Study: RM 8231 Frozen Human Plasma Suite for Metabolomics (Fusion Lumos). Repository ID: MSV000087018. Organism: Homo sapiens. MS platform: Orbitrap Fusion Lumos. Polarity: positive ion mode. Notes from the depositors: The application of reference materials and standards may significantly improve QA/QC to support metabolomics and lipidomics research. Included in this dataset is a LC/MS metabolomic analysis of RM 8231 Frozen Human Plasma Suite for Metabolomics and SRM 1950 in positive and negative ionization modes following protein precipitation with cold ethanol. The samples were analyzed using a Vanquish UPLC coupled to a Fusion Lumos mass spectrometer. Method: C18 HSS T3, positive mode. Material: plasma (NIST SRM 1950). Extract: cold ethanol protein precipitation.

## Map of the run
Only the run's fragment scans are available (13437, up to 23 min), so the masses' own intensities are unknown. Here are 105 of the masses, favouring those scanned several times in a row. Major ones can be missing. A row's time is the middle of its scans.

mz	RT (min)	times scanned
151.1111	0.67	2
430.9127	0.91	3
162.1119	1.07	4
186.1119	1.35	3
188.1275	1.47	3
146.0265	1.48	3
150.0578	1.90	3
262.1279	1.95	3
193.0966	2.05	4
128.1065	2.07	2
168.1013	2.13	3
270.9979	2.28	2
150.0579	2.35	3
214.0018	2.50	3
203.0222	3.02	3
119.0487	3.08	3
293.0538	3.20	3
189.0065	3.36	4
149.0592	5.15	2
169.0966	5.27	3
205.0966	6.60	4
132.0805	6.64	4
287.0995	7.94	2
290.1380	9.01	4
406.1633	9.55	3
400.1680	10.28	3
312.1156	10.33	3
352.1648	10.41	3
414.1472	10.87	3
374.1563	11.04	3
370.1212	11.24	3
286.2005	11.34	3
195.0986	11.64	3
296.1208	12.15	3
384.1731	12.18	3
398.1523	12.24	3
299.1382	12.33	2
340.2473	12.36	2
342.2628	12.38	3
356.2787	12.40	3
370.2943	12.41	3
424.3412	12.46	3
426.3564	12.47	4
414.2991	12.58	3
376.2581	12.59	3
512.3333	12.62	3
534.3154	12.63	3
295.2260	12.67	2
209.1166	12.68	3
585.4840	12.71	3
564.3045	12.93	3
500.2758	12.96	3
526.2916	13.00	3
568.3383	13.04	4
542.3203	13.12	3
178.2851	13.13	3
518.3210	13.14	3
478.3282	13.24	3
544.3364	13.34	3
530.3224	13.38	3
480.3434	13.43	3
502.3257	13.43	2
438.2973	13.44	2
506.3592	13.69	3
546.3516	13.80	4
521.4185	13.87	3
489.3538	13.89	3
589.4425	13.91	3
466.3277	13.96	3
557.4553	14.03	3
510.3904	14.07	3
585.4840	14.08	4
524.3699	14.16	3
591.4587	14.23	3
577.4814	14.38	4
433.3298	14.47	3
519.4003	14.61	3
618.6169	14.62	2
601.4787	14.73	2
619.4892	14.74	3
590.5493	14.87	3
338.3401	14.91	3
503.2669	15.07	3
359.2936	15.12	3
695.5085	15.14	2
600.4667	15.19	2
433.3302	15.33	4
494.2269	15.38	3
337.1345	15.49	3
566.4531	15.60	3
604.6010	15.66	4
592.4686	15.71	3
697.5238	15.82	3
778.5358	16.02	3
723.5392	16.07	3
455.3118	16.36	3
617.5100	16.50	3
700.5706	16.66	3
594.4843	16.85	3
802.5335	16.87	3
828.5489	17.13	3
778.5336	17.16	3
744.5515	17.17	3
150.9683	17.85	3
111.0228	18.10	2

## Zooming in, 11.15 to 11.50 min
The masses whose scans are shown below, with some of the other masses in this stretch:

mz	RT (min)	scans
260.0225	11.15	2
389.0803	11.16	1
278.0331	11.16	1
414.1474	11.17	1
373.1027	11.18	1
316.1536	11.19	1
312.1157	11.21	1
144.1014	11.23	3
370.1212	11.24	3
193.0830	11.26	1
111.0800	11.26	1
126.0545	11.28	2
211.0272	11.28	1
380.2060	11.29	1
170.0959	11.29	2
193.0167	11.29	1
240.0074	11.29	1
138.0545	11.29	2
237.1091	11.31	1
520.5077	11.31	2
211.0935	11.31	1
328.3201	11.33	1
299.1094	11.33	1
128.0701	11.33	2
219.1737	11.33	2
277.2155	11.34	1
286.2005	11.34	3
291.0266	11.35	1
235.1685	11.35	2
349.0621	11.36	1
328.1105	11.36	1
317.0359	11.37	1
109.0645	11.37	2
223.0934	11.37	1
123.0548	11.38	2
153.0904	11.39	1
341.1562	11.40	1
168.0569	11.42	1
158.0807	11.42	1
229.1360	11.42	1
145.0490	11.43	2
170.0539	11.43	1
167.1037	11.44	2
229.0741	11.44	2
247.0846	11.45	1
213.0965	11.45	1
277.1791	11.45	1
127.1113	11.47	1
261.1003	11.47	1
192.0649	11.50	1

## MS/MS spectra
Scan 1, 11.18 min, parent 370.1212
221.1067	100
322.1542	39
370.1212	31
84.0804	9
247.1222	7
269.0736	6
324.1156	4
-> Ion C19H20N3O3S+, likely [M+H]+ of C19H19N3O3S; structure open. Likely class: Benzothiazepines.
Structure candidates for C19H19N3O3S [M+H]+, most likely first: O=C(O)CN1CCN(C2=Nc3ccccc3S(=O)c3ccccc32)CC1 (in silico) (0.22); other (0.78)
Peak assignments: 84.0804 = C5H10N+; 221.1067 = C15H13N2+; 247.1222 = C17H15N2+; 269.0736 = C15H13N2OS+; 324.1156 = C18H18N3OS+ (CH2O2 lost); 370.1212 = C19H20N3O3S+ precursor

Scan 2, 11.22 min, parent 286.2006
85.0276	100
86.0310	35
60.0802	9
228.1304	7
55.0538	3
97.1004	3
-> Fragments are those of a acylcarnitine. Mass fits CAR 8:1, C15H27NO4, as [M+H]+.
Peak assignments: 60.0802 = C3H10N+; 85.0276 = C4H5O2+

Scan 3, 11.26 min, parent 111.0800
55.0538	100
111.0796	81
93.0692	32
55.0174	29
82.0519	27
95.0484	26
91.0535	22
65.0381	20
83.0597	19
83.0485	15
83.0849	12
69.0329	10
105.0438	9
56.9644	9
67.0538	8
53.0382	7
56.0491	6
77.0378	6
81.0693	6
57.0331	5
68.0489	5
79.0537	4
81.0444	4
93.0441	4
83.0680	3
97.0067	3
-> Ion formula C7H11O+; adduct and structure open.
Peak assignments: 53.0382 = C4H5+ (C3H6O lost); 55.0174 = C3H3O+ (C4H8 lost); 55.0538 = C4H7+ (C3H4O lost); 57.0331 = C3H5O+ (C4H6 lost); 65.0381 = C5H5+ (C2H6O lost); 67.0538 = C5H7+ (C2H4O lost); 69.0329 = C4H5O+ (C3H6 lost); 77.0378 = C6H5+; 79.0537 = C6H7+ (CH4O lost); 81.0693 = C6H9+ (CH2O lost); 83.0485 = C5H7O+ (C2H4 lost); 83.0849 = C6H11+ (CO lost); 93.0692 = C7H9+ (H2O lost); 95.0484 = C6H7O+ (CH4 lost); 111.0796 = C7H11O+ precursor

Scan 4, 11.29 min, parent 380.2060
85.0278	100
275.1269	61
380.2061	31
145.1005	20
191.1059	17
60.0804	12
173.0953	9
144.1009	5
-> Ion C20H30NO6+, likely [M+H]+ of C20H29NO6; structure open. Likely class: Fatty Acyls.
Structure candidates for C20H29NO6 [M+H]+, most likely first: CC(Cc1ccc(C(C)C(=O)O)cc1)C(=O)OC(CC(=O)[O-])C[N+](C)(C)C (in silico) (0.12); CC(Cc1ccc(C(C)C(=O)OC(CC(=O)[O-])C[N+](C)(C)C)cc1)C(=O)O (in silico) (0.06); other (0.82)
Peak assignments: 60.0804 = C3H10N+; 85.0278 = C4H5O2+; 144.1009 = C7H14NO2+; 145.1005 = C11H13+; 173.0953 = C12H13O+; 191.1059 = C12H15O2+; 275.1269 = C16H19O4+; 380.2061 = C20H30NO6+ precursor

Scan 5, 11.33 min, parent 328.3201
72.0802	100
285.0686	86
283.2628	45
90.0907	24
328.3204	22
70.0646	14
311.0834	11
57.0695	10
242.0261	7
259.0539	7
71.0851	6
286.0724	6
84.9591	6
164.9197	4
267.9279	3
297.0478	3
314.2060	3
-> Ion formula C20H42NO2+; adduct and structure open.
Peak assignments: 57.0695 = C4H9+; 70.0646 = C4H8N+; 71.0851 = C5H11+; 72.0802 = C4H10N+; 90.0907 = C4H12NO+; 328.3204 = C20H42NO2+ precursor

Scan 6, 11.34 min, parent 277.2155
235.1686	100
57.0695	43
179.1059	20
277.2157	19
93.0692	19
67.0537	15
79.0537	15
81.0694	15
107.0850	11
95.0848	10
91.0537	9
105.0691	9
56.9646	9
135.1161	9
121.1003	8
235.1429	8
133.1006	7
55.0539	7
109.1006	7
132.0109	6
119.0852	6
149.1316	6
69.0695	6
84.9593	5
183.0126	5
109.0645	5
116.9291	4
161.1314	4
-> Ion formula C18H29O2+; adduct and structure open.
Peak assignments: 55.0539 = C4H7+; 57.0695 = C4H9+; 67.0537 = C5H7+; 69.0695 = C5H9+; 79.0537 = C6H7+; 81.0694 = C6H9+; 91.0537 = C7H7+; 93.0692 = C7H9+; 95.0848 = C7H11+; 105.0691 = C8H9+; 107.0850 = C8H11+; 109.0645 = C7H9O+; 109.1006 = C8H13+; 119.0852 = C9H11+; 121.1003 = C9H13+; 133.1006 = C10H13+; 135.1161 = C10H15+; 149.1316 = C11H17+; 161.1314 = C12H17+; 179.1059 = C11H15O2+ (C7H14 lost); 235.1686 = C15H23O2+ (C3H6 lost); 277.2157 = C18H29O2+ precursor

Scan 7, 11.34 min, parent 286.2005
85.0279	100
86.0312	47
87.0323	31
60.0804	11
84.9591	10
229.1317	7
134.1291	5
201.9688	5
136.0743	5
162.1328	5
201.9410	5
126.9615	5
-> Ion formula C15H28NO4+; adduct and structure open. Likely class: Fatty Acyls.
Peak assignments: 60.0804 = C3H10N+; 85.0279 = C4H5O2+; 136.0743 = C8H10NO+

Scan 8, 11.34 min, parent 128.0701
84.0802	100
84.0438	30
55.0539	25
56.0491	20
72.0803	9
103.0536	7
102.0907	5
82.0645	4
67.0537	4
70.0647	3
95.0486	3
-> Ion formula C6H10NO2+; adduct and structure open.
Peak assignments: 55.0539 = C4H7+ (C2H3NO2 lost); 56.0491 = C3H6N+ (C3H4O2 lost); 72.0803 = C4H10N+ (C2O2 lost); 82.0645 = C5H8N+ (CH2O2 lost); 84.0438 = C4H6NO+ (C2H4O lost); 84.0802 = C5H10N+ (CO2 lost)

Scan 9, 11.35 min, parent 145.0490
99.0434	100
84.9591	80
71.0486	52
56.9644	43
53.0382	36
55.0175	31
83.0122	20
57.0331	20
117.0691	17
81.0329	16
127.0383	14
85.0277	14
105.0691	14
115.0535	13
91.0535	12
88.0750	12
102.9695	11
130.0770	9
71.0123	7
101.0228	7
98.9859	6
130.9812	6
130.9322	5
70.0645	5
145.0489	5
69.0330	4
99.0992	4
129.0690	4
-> Ion formula C6H9O4+; adduct and structure open.
Peak assignments: 53.0382 = C4H5+ (C2H4O4 lost); 55.0175 = C3H3O+ (C3H6O3 lost); 57.0331 = C3H5O+ (C3H4O3 lost); 69.0330 = C4H5O+ (C2H4O3 lost); 71.0123 = C3H3O2+ (C3H6O2 lost); 71.0486 = C4H7O+ (C2H2O3 lost); 81.0329 = C5H5O+ (CH2O2 + H2O lost); 83.0122 = C4H3O2+ (C2H6O2 lost); 85.0277 = C4H5O2+ (C2H4O2 lost); 99.0434 = C5H7O2+ (CH2O2 lost); 101.0228 = C4H5O3+ (C2H4O lost); 127.0383 = C6H7O3+ (H2O lost); 145.0489 = C6H9O4+ precursor

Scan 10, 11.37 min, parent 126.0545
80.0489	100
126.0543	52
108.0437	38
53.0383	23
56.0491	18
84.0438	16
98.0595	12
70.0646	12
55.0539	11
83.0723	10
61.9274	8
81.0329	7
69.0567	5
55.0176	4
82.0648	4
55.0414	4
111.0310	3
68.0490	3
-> Ion formula C6H8NO2+; adduct and structure open.
Peak assignments: 53.0383 = C4H5+ (C2H3NO2 lost); 55.0176 = C3H3O+ (C3H5NO lost); 55.0539 = C4H7+ (C2HNO2 lost); 56.0491 = C3H6N+ (C3H2O2 lost); 70.0646 = C4H8N+ (C2O2 lost); 80.0489 = C5H6N+ (CH2O2 lost); 81.0329 = C5H5O+ (CH3NO lost); 82.0648 = C5H8N+ (CO2 lost); 84.0438 = C4H6NO+ (C2H2O lost); 98.0595 = C5H8NO+ (CO lost); 108.0437 = C6H6NO+ (H2O lost); 126.0543 = C6H8NO2+ precursor

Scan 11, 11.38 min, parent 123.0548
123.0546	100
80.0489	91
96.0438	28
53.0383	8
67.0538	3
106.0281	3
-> Level 2: Nicotinamide | C6H6N2O | [M+H]+ | NC(=O)c1cccnc1. Class: Pyridines and derivatives.
Peak assignments: 53.0383 = C4H5+ (C2H2N2O lost); 80.0489 = C5H6N+ (HNCO lost); 96.0438 = C5H6NO+ (HCN lost); 106.0281 = C6H4NO+ (NH3 lost); 123.0546 = C6H7N2O+ precursor

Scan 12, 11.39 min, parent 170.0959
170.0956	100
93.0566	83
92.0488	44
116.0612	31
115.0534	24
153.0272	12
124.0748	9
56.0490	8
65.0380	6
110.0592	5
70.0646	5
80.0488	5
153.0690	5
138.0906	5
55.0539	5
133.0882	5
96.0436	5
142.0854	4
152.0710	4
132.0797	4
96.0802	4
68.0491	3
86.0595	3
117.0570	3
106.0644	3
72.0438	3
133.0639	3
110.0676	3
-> Ion formula C12H12N+; adduct and structure open.
Peak assignments: 55.0539 = C4H7+; 56.0490 = C3H6N+; 65.0380 = C5H5+; 68.0491 = C4H6N+; 70.0646 = C4H8N+; 80.0488 = C5H6N+ (C7H6 lost); 92.0488 = C6H6N+ (C6H6 lost); 93.0566 = C6H7N+•; 115.0534 = C9H7+ (C3H5N lost); 116.0612 = C9H8+•; 132.0797 = C9H10N+ (C3H2 lost); 153.0690 = C12H9+ (NH3 lost); 170.0956 = C12H12N+ precursor

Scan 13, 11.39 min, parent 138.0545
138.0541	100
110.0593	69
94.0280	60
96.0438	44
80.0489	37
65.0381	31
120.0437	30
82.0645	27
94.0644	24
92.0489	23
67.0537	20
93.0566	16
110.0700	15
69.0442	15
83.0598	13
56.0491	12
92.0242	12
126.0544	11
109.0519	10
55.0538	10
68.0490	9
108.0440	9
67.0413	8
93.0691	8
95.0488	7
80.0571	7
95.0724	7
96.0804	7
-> Ion formula C7H8NO2+; adduct and structure open.
Peak assignments: 55.0538 = C4H7+ (C3HNO2 lost); 56.0491 = C3H6N+ (C4H2O2 lost); 65.0381 = C5H5+ (C2H3NO2 lost); 67.0537 = C5H7+ (C2HNO2 lost); 68.0490 = C4H6N+ (C3H2O2 lost); 80.0489 = C5H6N+ (C2H2O2 lost); 82.0645 = C5H8N+ (C2O2 lost); 92.0242 = C6H4O+•; 92.0489 = C6H6N+ (CH2O2 lost); 93.0566 = C6H7N+•; 94.0280 = C5H4NO+ (C2H4O lost); 94.0644 = C6H8N+ (CO2 lost); 95.0488 = C6H7O+ (HNCO lost); 96.0438 = C5H6NO+ (C2H2O lost); 108.0440 = C6H6NO+ (CH2O lost); 109.0519 = C6H7NO+•; 110.0593 = C6H8NO+ (CO lost); 120.0437 = C7H6NO+ (H2O lost); 138.0541 = C7H8NO2+ precursor

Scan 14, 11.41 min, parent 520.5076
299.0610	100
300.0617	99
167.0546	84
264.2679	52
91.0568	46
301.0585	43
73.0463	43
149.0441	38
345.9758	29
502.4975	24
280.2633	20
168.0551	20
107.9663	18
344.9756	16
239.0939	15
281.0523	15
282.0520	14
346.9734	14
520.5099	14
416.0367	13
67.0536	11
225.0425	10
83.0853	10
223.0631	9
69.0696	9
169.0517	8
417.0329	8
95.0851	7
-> Cer 18:1;O2/16:0, C34H67NO3, [M+H-H2O]+; ceramide by its class-specific fragments.
Peak assignments: 67.0536 = C5H7+; 69.0696 = C5H9+; 83.0853 = C6H11+; 95.0851 = C7H11+; 264.2679 = C18H34N+; 520.5099 = C34H66NO2+ precursor

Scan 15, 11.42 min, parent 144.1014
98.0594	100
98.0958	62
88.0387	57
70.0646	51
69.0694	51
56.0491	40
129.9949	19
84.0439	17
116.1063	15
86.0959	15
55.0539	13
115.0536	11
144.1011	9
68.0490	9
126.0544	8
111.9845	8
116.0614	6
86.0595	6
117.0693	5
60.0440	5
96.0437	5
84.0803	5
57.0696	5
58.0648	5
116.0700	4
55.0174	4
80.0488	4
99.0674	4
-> Ion formula C7H14NO2+; adduct and structure open.
Peak assignments: 55.0174 = C3H3O+ (C4H11NO lost); 55.0539 = C4H7+ (C3H7NO2 lost); 56.0491 = C3H6N+ (C4H8O2 lost); 57.0696 = C4H9+ (C3H5NO2 lost); 58.0648 = C3H8N+ (C4H6O2 lost); 60.0440 = C2H6NO+ (C5H8O lost); 68.0490 = C4H6N+ (C3H8O2 lost); 69.0694 = C5H9+ (C2H5NO2 lost); 70.0646 = C4H8N+ (C3H6O2 lost); 84.0439 = C4H6NO+ (C3H8O lost); 84.0803 = C5H10N+ (C2H4O2 lost); 86.0595 = C4H8NO+ (C3H6O lost); 86.0959 = C5H12N+ (C2H2O2 lost); 88.0387 = C3H6NO2+ (C4H8 lost); 96.0437 = C5H6NO+; 98.0594 = C5H8NO+ (C2H6O lost); 98.0958 = C6H12N+ (CH2O2 lost); 116.0700 = C5H10NO2+ (C2H4 lost); 116.1063 = C6H14NO+ (CO lost); 144.1011 = C7H14NO2+ precursor

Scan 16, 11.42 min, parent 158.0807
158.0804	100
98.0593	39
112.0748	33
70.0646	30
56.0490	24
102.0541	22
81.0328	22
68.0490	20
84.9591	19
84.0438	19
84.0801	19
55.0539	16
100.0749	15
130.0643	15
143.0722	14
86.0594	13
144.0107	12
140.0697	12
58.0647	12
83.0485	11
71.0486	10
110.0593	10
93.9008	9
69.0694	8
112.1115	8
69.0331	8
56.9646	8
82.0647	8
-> Ion formula C7H12NO3+; adduct and structure open.
Structure candidates for C7H13NO4 [M+H-H2O]+, most likely first: Calistegin B2, OC1C2CCC(O)(N2)C(O)C1O (0.15); other (0.85)
Peak assignments: 55.0539 = C4H7+; 56.0490 = C3H6N+; 58.0647 = C3H8N+; 68.0490 = C4H6N+ (C3H6O3 lost); 69.0331 = C4H5O+ (C3H7NO2 lost); 69.0694 = C5H9+ (C2H3NO3 lost); 70.0646 = C4H8N+ (C3H4O3 lost); 71.0486 = C4H7O+ (C3H5NO2 lost); 81.0328 = C5H5O+ (C2H7NO2 lost); 82.0647 = C5H8N+ (C2H4O3 lost); 83.0485 = C5H7O+ (C2H5NO2 lost); 84.0438 = C4H6NO+ (C3H6O2 lost); 84.0801 = C5H10N+ (C2H2O3 lost); 86.0594 = C4H8NO+ (C3H4O2 lost); 98.0593 = C5H8NO+ (C2H4O2 lost); 100.0749 = C5H10NO+ (C2H2O2 lost); 102.0541 = C4H8NO2+ (C3H4O lost); 110.0593 = C6H8NO+ (CH4O2 lost); 112.0748 = C6H10NO+ (CH2O2 lost); 140.0697 = C7H10NO2+ (H2O lost); 158.0804 = C7H12NO3+ precursor

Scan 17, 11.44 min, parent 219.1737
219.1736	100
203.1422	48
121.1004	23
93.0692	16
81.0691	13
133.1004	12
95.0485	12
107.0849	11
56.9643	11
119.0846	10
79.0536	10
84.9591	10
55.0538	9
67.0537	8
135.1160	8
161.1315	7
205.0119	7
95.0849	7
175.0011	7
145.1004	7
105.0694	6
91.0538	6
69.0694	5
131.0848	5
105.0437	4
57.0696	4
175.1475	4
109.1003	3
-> Ion formula C15H23O+; adduct and structure open.
Structure candidates for C15H24O2 [M+H-H2O]+, most likely first: 3,5-Di-tert-butyl-4-hydroxybenzyl alcohol, CC(C)(C)c1cc(CO)cc(C(C)(C)C)c1O (0.28); other (0.72)
Peak assignments: 55.0538 = C4H7+; 57.0696 = C4H9+; 67.0537 = C5H7+; 69.0694 = C5H9+; 79.0536 = C6H7+; 81.0691 = C6H9+; 91.0538 = C7H7+; 93.0692 = C7H9+; 95.0485 = C6H7O+; 95.0849 = C7H11+; 105.0694 = C8H9+; 107.0849 = C8H11+; 109.1003 = C8H13+; 119.0846 = C9H11+; 121.1004 = C9H13+ (C6H10O lost); 131.0848 = C10H11+ (C5H12O lost); 133.1004 = C10H13+ (C5H10O lost); 135.1160 = C10H15+ (C5H8O lost); 145.1004 = C11H13+ (C4H10O lost); 161.1315 = C12H17+ (C3H6O lost); 175.1475 = C13H19+ (C2H4O lost); 203.1422 = C14H19O+ (CH4 lost); 219.1736 = C15H23O+ precursor

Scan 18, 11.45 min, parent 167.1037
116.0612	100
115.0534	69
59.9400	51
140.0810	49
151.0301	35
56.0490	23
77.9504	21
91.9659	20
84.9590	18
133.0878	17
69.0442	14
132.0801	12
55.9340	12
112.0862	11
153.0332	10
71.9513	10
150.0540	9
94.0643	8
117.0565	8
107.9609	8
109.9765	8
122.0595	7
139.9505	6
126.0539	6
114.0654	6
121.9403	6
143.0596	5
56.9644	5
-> Fragments with one fitting formula: 140.0810 C6H10N3O+, 122.0595 C7H8NO+, 114.0654 C4H8N3O+, 112.0862 C5H10N3+, 94.0643 C6H8N+.

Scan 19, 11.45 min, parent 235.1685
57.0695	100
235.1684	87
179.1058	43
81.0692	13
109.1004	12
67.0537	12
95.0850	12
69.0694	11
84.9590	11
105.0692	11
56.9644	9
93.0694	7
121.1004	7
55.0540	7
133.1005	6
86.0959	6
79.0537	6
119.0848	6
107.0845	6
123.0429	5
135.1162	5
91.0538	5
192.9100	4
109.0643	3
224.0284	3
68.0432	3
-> Ion formula C15H23O2+; adduct and structure open.
Peak assignments: 55.0540 = C4H7+; 57.0695 = C4H9+; 67.0537 = C5H7+; 69.0694 = C5H9+; 79.0537 = C6H7+; 81.0692 = C6H9+; 91.0538 = C7H7+; 93.0694 = C7H9+; 95.0850 = C7H11+; 105.0692 = C8H9+; 107.0845 = C8H11+; 109.1004 = C8H13+; 119.0848 = C9H11+; 121.1004 = C9H13+; 123.0429 = C7H7O2+; 133.1005 = C10H13+; 135.1162 = C10H15+; 179.1058 = C11H15O2+ (C4H8 lost); 235.1684 = C15H23O2+ precursor

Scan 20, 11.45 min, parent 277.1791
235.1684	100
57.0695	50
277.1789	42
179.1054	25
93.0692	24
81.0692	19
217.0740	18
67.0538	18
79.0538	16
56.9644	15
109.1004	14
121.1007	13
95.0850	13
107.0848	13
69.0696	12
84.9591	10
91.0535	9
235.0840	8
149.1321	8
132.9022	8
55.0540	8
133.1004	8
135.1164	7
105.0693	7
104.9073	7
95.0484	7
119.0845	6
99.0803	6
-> Ion formula C17H25O3+; adduct and structure open.
Peak assignments: 55.0540 = C4H7+; 57.0695 = C4H9+; 67.0538 = C5H7+; 69.0696 = C5H9+; 79.0538 = C6H7+; 81.0692 = C6H9+; 91.0535 = C7H7+; 93.0692 = C7H9+; 95.0484 = C6H7O+; 95.0850 = C7H11+; 99.0803 = C6H11O+; 105.0693 = C8H9+; 107.0848 = C8H11+; 109.1004 = C8H13+; 119.0845 = C9H11+; 121.1007 = C9H13+; 133.1004 = C10H13+; 135.1164 = C10H15+; 149.1321 = C11H17+; 179.1054 = C11H15O2+ (C6H10O lost); 235.1684 = C15H23O2+ (C2H2O lost); 277.1789 = C17H25O3+ precursor

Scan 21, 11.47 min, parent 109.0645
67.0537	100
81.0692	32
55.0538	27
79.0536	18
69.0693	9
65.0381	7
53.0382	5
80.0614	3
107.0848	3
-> Ion formula C7H9O+; adduct and structure open.
Peak assignments: 53.0382 = C4H5+ (C3H4O lost); 55.0538 = C4H7+ (C3H2O lost); 65.0381 = C5H5+ (C2H4O lost); 67.0537 = C5H7+ (C2H2O lost); 79.0536 = C6H7+ (CH2O lost); 81.0692 = C6H9+ (CO lost)

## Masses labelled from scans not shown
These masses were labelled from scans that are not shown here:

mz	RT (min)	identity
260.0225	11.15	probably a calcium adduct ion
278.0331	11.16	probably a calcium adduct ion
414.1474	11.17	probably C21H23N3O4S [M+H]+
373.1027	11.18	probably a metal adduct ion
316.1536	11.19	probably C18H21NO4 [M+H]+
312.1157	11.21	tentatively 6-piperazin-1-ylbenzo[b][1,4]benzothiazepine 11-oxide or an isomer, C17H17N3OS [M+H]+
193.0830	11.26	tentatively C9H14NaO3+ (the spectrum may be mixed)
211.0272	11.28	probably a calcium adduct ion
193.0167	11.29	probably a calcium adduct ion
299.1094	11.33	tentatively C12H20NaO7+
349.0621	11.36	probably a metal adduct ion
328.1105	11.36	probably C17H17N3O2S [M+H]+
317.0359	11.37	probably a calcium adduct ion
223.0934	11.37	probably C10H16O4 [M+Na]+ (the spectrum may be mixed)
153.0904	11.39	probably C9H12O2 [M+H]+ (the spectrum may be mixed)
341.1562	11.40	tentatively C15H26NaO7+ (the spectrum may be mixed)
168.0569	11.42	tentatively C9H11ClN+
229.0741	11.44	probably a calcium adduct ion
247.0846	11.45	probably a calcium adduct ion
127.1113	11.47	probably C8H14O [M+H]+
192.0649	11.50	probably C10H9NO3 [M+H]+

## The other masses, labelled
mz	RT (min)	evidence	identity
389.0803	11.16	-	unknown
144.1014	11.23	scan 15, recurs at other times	C7H14NO2+ (perhaps background, or a peak's tail)
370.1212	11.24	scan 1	probably C19H19N3O3S [M+H]+
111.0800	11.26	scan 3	C7H11O+
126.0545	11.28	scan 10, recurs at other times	C6H8NO2+ (perhaps background, or a peak's tail)
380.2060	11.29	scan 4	probably C20H29NO6 [M+H]+
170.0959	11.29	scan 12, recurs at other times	C12H12N+ (perhaps background, or a peak's tail)
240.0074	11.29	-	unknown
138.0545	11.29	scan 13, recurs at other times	C7H8NO2+ (perhaps background, or a peak's tail)
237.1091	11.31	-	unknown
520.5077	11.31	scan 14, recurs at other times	Cer 18:1;O2/16:0, C34H67NO3 [M+H-H2O]+ (perhaps background, or a peak's tail)
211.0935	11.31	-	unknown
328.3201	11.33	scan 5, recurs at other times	C20H42NO2+ (perhaps background, or a peak's tail)
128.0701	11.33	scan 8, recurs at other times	C6H10NO2+ (perhaps background, or a peak's tail)
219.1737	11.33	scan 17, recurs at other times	C15H23O+ (perhaps background, or a peak's tail)
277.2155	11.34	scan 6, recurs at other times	C18H29O2+ (perhaps background, or a peak's tail)
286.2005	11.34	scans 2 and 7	CAR 8:1, C15H27NO4 [M+H]+
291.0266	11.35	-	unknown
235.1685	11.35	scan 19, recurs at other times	C15H23O2+ (perhaps background, or a peak's tail)
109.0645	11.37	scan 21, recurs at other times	C7H9O+ (perhaps background, or a peak's tail)
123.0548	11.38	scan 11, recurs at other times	putatively Nicotinamide, C6H6N2O [M+H]+ (perhaps background, or a peak's tail)
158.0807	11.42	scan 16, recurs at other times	C7H12NO3+ (perhaps background, or a peak's tail)
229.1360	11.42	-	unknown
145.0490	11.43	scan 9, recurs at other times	C6H9O4+ (perhaps background, or a peak's tail)
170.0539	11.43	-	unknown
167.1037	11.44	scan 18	unknown
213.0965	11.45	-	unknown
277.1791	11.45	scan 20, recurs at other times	C17H25O3+ (perhaps background, or a peak's tail)
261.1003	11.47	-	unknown